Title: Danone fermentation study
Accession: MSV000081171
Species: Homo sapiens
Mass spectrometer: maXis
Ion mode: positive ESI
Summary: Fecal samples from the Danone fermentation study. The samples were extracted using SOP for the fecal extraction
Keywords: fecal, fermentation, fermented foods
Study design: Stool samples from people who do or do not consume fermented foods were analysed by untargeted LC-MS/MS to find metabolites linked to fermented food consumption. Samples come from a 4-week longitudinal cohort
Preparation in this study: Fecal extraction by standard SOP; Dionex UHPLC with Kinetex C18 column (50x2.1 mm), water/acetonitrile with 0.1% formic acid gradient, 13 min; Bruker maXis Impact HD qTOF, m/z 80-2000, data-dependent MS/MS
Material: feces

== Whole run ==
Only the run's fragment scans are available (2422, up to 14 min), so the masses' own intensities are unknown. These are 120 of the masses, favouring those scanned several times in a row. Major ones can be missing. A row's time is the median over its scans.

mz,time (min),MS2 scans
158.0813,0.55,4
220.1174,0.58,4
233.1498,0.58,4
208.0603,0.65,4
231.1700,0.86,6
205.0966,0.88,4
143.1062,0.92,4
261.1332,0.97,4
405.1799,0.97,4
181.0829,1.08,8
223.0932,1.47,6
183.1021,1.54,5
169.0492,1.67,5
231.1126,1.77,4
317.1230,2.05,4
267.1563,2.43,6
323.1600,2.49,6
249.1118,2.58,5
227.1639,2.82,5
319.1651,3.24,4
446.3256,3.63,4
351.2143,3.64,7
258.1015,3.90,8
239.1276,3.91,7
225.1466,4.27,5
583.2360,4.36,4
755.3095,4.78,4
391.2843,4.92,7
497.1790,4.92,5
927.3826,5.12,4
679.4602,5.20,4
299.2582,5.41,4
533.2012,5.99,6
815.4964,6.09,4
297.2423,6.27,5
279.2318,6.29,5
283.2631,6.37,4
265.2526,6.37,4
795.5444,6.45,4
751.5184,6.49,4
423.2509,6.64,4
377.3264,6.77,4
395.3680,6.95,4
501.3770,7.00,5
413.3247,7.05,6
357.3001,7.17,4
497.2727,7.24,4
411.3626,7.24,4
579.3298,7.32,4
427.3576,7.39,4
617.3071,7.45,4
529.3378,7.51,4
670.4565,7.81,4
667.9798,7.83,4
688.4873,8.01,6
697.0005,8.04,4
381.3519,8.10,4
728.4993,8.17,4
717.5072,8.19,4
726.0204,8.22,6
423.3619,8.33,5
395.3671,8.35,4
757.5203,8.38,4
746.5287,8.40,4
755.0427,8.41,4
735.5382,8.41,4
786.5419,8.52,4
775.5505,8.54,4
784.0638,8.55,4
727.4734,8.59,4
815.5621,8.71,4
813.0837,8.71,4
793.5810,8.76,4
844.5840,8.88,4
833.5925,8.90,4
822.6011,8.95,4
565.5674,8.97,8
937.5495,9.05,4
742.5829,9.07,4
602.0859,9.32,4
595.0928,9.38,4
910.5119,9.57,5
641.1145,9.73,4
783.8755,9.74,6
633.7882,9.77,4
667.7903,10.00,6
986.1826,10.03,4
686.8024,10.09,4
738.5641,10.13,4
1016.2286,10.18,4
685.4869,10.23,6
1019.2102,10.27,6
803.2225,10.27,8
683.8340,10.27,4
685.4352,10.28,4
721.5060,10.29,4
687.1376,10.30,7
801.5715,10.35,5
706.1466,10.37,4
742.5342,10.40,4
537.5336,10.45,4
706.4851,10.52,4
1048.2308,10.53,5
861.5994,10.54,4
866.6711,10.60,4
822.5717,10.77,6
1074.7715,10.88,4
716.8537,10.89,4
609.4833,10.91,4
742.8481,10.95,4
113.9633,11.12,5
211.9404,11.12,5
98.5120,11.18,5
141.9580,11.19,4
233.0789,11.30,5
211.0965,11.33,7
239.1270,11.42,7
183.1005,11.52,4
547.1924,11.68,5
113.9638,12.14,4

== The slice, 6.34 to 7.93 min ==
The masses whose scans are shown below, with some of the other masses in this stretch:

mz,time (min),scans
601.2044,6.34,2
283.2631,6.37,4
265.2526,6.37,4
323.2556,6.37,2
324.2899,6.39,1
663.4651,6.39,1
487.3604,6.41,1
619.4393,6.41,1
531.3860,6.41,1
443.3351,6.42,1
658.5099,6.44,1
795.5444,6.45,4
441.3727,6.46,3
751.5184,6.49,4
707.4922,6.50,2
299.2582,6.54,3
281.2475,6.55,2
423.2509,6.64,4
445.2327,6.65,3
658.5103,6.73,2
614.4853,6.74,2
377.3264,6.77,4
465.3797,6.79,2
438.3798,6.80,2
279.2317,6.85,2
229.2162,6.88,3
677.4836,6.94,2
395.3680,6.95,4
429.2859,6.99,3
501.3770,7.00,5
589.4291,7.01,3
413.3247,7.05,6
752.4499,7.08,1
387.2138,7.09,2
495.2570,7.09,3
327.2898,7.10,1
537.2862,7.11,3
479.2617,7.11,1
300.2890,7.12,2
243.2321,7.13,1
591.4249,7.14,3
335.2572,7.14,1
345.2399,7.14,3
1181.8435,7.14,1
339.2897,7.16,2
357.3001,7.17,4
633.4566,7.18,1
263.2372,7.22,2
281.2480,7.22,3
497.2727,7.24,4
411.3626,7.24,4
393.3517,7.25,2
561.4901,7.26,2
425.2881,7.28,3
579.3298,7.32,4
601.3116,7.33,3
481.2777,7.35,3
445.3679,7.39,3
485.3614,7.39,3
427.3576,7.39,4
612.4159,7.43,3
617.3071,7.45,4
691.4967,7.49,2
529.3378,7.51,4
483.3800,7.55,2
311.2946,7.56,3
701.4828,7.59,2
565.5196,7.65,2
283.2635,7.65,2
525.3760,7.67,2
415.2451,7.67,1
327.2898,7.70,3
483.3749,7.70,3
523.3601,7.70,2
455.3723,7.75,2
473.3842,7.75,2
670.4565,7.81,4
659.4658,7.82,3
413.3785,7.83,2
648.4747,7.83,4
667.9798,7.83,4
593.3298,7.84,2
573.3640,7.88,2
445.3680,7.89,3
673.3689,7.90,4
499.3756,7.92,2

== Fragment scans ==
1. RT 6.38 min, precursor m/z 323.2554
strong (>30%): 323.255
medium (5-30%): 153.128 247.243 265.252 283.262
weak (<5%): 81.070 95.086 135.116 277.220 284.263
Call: Tentative composition C18H36NaO3+.
Fragment ions: 323.255 = precursor; 283.262 = C18H35O2+ (HNaO lost); 265.252 = C18H33O+; 247.243 = C18H31+; 135.116 = C10H15+; 95.086 = C7H11+; 81.070 = C6H9+

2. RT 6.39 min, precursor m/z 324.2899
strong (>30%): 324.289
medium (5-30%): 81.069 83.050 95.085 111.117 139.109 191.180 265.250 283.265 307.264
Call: Composition C20H38NO2+; not identified further.

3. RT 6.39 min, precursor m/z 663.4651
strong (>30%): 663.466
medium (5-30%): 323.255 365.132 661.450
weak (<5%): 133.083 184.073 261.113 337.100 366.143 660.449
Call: Tentative composition C33H68NaO11+. Another ion of the same compound would help confirm this.

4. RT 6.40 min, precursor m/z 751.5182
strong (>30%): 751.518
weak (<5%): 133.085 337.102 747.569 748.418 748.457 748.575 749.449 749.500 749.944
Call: Tentative composition C37H76NaO13+. Another ion of the same compound would help confirm this.

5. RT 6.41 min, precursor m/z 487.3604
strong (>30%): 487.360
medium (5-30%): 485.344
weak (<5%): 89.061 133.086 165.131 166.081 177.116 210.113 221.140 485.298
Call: Tentative composition C25H52NaO7+. Another ion of the same compound would help confirm this.

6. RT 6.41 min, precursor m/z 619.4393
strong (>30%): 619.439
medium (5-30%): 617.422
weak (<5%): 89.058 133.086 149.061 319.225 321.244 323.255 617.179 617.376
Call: Tentative composition C31H64NaO10+. Another ion of the same compound would help confirm this.

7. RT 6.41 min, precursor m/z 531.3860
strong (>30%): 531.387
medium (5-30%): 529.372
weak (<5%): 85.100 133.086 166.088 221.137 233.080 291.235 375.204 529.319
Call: Tentative composition C27H56NaO8+. Another ion of the same compound would help confirm this.

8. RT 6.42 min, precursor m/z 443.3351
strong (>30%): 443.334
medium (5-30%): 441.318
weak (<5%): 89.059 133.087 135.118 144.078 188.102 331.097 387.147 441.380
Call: By mass alone: 133.087 C6H13O3+, 89.059 C4H9O2+. Tentative formulas, best first: C25H47O6+ 0.09.

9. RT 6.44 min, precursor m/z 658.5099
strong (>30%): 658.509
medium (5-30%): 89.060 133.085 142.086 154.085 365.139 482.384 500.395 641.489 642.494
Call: Tentative composition C33H72NO11+.

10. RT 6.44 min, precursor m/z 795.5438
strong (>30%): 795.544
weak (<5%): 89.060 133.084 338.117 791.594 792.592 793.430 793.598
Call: Tentative composition C39H80NaO14+. Another ion of the same compound would help confirm this.

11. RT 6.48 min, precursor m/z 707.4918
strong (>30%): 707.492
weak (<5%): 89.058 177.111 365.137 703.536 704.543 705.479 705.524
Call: Tentative composition C35H72NaO12+. Another ion of the same compound would help confirm this.

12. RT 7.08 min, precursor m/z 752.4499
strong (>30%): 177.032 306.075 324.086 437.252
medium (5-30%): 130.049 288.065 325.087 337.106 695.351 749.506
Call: Tentatively the lipid PS 34:6 (C40H66NO10P, [M+H]+).
Fragment ions: 437.252 = C24H37O7+; 324.086 = C18H14NO5+; 288.065 = C18H10NO3+; 177.032 = C6H10O4P+; 130.049 = C5H8NO3+

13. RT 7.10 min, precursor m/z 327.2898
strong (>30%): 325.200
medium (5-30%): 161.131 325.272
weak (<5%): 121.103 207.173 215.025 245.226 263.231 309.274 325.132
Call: Tentative composition C20H39O3+. A better scan would help confirm this. Much of the strong signal is not assigned to this ion.

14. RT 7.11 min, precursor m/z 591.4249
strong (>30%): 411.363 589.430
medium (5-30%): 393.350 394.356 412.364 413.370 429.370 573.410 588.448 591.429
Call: Tentative composition C35H59O7+.

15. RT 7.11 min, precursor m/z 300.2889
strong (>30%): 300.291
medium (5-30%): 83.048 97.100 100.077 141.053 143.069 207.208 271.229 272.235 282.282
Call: Composition C18H38NO2+; not identified further.

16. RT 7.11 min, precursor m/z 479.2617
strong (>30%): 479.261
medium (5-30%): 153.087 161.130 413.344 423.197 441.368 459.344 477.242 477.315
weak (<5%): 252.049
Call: Tentative composition C24H40NaO8+. A better scan would help confirm this.

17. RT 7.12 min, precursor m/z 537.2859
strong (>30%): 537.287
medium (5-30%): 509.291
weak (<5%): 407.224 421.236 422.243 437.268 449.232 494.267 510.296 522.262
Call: C33H37N4O3+; most likely C33H36N4O3 as [M+H]+. No structure assigned. Likely class: Tetrapyrroles and derivatives.
Possible structures for C33H36N4O3 [M+H]+ (probability): C=Cc1c(C)c2cc3nc(c(C)c4nc(cc5[nH]c(cc1[nH]2)c(C)c5CC)C(C)=C4)C(CCC(=O)OC=O)C3C: 0.08; C=Cc1c(C)c2[nH]c1=CC1=NC(=Cc3[nH]c4c(c3C)C(=O)OC(=O)C4C3N=C(C=2)C(C)C3CCC)C(CC)=C1C: 0.06; not listed: 0.86
Fragment ions: 537.287 = precursor; 522.262 = C32H34N4O3+•; 509.291 = C32H37N4O2+ (CO lost); 449.232 = C29H29N4O+ (C4H8O2 lost); 437.268 = C29H33N4+; 422.243 = C25H32N3O3+; 421.236 = C28H29N4+

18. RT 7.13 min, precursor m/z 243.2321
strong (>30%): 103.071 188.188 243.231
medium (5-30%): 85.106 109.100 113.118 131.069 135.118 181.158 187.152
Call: Tentative composition C15H31O2+.

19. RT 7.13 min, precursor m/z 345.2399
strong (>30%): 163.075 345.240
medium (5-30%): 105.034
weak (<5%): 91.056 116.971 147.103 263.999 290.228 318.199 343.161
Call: Tentative composition C22H33O3+. A better scan would help confirm this.
Possible structures for C22H32O3 [M+H]+ (probability): CCCC1(C)OC1CCC(C)=CCCOc1ccc2c(c1)OCC2C: 0.16; CCCC1(C)OC1CCC(C)=CCCOc1ccc2c(c1)OC(C)C2: 0.14; CC(=CCOc1ccc2c(c1)OCCC2)CCC1OC1(C)CC(C)C: 0.07; not listed: 0.63
Fragment ions: 345.240 = precursor; 163.075 = C10H11O2+; 105.034 = C7H5O+

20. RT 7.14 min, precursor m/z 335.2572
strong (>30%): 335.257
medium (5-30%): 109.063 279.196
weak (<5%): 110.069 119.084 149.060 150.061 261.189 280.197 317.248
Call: Tentative composition C21H35O3+.
Fragment ions: 335.257 = precursor; 317.248 = C21H33O2+ (H2O lost); 279.196 = C17H27O3+ (C4H8 lost); 149.060 = C9H9O2+; 119.084 = C9H11+

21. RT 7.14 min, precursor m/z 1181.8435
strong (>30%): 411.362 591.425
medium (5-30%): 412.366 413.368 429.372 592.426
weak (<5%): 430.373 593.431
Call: Composition C70H117O14+; not identified further. Much of the strong signal is not assigned to this ion.

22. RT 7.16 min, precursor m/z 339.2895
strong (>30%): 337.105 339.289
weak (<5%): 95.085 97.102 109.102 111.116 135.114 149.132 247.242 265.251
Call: Tentative composition C21H39O3+. A better scan would help confirm this.

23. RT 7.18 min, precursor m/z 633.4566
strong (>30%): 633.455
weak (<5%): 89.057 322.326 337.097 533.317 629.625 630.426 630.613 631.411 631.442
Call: Tentative composition C32H66NaO10+. Another ion of the same compound would help confirm this.

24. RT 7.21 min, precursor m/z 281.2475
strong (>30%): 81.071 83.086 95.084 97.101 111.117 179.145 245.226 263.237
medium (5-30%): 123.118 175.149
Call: C18H33O2+; most likely C18H32O2 as [M+H]+. No structure assigned. Likely class: Fatty Acyls.
Fragment ions: 263.237 = C18H31O+ (H2O lost); 245.226 = C18H29+ (2 H2O lost); 123.118 = C9H15+; 111.117 = C8H15+; 97.101 = C7H13+; 95.084 = C7H11+; 83.086 = C6H11+

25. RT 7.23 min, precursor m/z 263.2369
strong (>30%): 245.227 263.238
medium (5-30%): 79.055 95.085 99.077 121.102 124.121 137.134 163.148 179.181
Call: Appears at about the same time as scan 24, and the two masses fit one molecule, C18H32O2, as [M+H]+ there and [M+H-H2O]+ here. Tentatively the lipid FA 18:2 (C18H32O2, [M+H-H2O]+).

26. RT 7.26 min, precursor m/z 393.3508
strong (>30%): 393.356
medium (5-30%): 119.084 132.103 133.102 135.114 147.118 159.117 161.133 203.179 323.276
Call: By mass alone: 159.117 C12H15+.

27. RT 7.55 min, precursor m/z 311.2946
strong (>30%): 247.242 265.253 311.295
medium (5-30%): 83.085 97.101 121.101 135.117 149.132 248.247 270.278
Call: Composition C20H39O2+; not identified further. Likely class: Fatty Acyls. May be an in-source fragment.
Fragment ions: 311.295 = precursor; 265.253 = C18H33O+ (C2H6O lost); 247.242 = C18H31+; 149.132 = C11H17+; 135.117 = C10H15+; 121.101 = C9H13+; 97.101 = C7H13+; 83.085 = C6H11+

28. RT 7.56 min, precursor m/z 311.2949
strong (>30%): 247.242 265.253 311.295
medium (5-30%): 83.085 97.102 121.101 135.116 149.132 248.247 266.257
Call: FA 18:1 ethyl ester, C20H38O2, [M+H]+ (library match). (fatty acid ester).
Fragment ions: 311.295 = precursor; 265.253 = C18H33O+ (C2H6O lost); 247.242 = C18H31+; 149.132 = C11H17+; 135.116 = C10H15+; 121.101 = C9H13+; 97.102 = C7H13+; 83.085 = C6H11+

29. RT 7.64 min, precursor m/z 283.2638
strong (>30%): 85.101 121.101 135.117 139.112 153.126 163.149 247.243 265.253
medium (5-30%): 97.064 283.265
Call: Composition C18H35O2+; not identified further.
Fragment ions: 283.265 = precursor; 265.253 = C18H33O+ (H2O lost); 247.243 = C18H31+ (2 H2O lost); 153.126 = C10H17O+; 139.112 = C9H15O+; 135.117 = C10H15+; 121.101 = C9H13+; 97.064 = C6H9O+; 85.101 = C6H13+

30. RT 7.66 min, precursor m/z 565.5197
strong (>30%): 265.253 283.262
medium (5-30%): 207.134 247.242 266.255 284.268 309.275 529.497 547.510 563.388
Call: Composition C36H69O4+; not identified further. Likely class: Fatty Acyls.
Fragment ions: 547.510 = C36H67O3+ (H2O lost); 529.497 = C36H65O2+ (2 H2O lost); 283.262 = C18H35O2+; 265.253 = C18H33O+; 247.242 = C18H31+

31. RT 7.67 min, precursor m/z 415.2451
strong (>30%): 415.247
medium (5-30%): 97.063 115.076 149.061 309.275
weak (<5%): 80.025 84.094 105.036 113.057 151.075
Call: By mass alone: 115.076 C6H11O2+.

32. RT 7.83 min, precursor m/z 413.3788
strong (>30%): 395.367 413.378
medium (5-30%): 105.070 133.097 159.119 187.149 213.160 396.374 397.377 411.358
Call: Composition C29H49O+; not identified further.
Possible structures for C29H48O [M+H]+ (probability): Conicasterol, C=C1C(O)CCC2(C)C1CCC1=C3CCC(C(C)CCC(C)C(C)C)C3(C)CCC12: 0.06; CC(C)CCCC(C)C1CCC2C3=CC=C4CCC(O)CCC4(C)C(CCC21C)C3: 0.06; not listed: 0.88
Fragment ions: 413.378 = precursor; 396.374 = C29H48+•; 395.367 = C29H47+ (H2O lost); 105.070 = C8H9+

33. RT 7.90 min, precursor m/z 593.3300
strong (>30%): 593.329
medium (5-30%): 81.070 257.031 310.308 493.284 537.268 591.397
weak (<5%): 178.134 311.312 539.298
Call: Precursor loses 3 H2O to 539.298, C4H8 to 537.268. By mass alone: 81.070 C6H9+.

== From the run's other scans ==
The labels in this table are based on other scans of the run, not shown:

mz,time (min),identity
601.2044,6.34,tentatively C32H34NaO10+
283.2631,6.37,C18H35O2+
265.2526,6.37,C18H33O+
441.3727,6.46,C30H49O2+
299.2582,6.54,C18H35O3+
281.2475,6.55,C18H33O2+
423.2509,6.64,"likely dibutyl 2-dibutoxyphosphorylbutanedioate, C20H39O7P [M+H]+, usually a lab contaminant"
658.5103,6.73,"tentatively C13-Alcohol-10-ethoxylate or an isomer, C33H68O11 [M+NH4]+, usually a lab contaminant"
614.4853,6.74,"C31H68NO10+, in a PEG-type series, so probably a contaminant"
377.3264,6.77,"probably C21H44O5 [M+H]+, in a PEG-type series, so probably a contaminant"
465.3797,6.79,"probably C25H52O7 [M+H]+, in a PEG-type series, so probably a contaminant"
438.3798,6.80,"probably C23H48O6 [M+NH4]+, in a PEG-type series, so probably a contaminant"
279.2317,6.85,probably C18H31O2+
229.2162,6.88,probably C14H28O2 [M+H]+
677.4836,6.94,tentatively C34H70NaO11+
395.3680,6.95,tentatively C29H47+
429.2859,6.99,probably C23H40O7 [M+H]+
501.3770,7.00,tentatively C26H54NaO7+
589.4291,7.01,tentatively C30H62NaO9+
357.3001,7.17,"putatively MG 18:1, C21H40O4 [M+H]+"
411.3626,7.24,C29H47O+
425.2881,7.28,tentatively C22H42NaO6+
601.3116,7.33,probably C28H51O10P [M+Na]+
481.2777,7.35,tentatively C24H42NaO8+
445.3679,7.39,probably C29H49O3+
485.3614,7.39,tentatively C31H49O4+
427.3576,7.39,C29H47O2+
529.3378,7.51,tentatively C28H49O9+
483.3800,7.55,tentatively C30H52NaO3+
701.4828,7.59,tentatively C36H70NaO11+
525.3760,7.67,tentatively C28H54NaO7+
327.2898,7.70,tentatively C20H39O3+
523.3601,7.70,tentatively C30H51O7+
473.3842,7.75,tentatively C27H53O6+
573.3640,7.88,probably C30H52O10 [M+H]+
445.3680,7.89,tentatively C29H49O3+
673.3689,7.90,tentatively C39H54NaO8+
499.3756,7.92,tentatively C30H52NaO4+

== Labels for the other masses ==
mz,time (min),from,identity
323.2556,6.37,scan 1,tentatively C18H36NaO3+
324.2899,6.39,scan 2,probably C20H38NO2+
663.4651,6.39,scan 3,tentatively C33H68NaO11+
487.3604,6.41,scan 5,tentatively C25H52NaO7+
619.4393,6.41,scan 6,tentatively C31H64NaO10+
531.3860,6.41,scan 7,tentatively C27H56NaO8+
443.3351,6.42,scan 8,no label
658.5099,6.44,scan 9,"tentatively C33H72NO11+, in a PEG-type series, so probably a contaminant"
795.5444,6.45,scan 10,tentatively C39H80NaO14+
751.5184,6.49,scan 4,tentatively C37H76NaO13+
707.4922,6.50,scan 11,tentatively C35H72NaO12+
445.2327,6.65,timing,"probably [M+Na]+ of the molecule that gives 423.2509 (likely dibutyl 2-dibutoxyphosphorylbutanedioate), usually a lab contaminant"
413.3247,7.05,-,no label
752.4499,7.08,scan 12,"tentatively PS 34:6, C40H66NO10P [M+H]+"
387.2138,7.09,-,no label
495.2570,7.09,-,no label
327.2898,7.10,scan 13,tentatively C20H39O3+ (the spectrum may be mixed)
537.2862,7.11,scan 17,probably C33H36N4O3 [M+H]+
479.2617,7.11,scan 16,tentatively C24H40NaO8+
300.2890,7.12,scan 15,probably C18H38NO2+
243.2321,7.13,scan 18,tentatively C15H31O2+
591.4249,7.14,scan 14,tentatively C35H59O7+
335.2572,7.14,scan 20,tentatively C21H35O3+
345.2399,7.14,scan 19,tentatively C22H33O3+
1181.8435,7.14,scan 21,probably C70H117O14+ (the spectrum may be mixed)
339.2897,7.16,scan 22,tentatively C21H39O3+
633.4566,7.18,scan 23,tentatively C32H66NaO10+
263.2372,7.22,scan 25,"tentatively FA 18:2, C18H32O2 [M+H-H2O]+"
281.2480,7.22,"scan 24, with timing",probably [M+H]+ of the molecule that gives 263.2372 (tentatively FA 18:2)
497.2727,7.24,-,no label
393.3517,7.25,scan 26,no label
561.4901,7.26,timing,probably [2M+H]+ of the molecule that gives 263.2372 (tentatively FA 18:2)
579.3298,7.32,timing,probably [M+H]+ of the molecule that gives 601.3116 (C28H51O10P)
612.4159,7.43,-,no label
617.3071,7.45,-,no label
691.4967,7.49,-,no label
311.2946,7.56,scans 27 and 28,"putatively FA 18:1 ethyl ester, C20H38O2 [M+H]+"
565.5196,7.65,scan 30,C36H69O4+
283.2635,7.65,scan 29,C18H35O2+
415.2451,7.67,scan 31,no label
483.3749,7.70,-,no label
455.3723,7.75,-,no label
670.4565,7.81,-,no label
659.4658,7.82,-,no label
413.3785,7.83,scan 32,C29H49O+
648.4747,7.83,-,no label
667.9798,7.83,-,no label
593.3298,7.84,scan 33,no label

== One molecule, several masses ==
- At 6.64 min, 2 masses probably come from one molecule, likely dibutyl 2-dibutoxyphosphorylbutanedioate (C20H39O7P), usually a lab contaminant: 423.2509 [M+H]+ and 445.2327 [M+Na]+.
- At 7.22 min, 3 masses probably come from one molecule, tentatively FA 18:2 (C18H32O2): 263.2372 [M+H-H2O]+, 281.2480 [M+H]+ and 561.4901 [2M+H]+.
- At 7.33 min, 2 masses probably come from one molecule, C28H51O10P: 601.3116 [M+Na]+ and 579.3298 [M+H]+.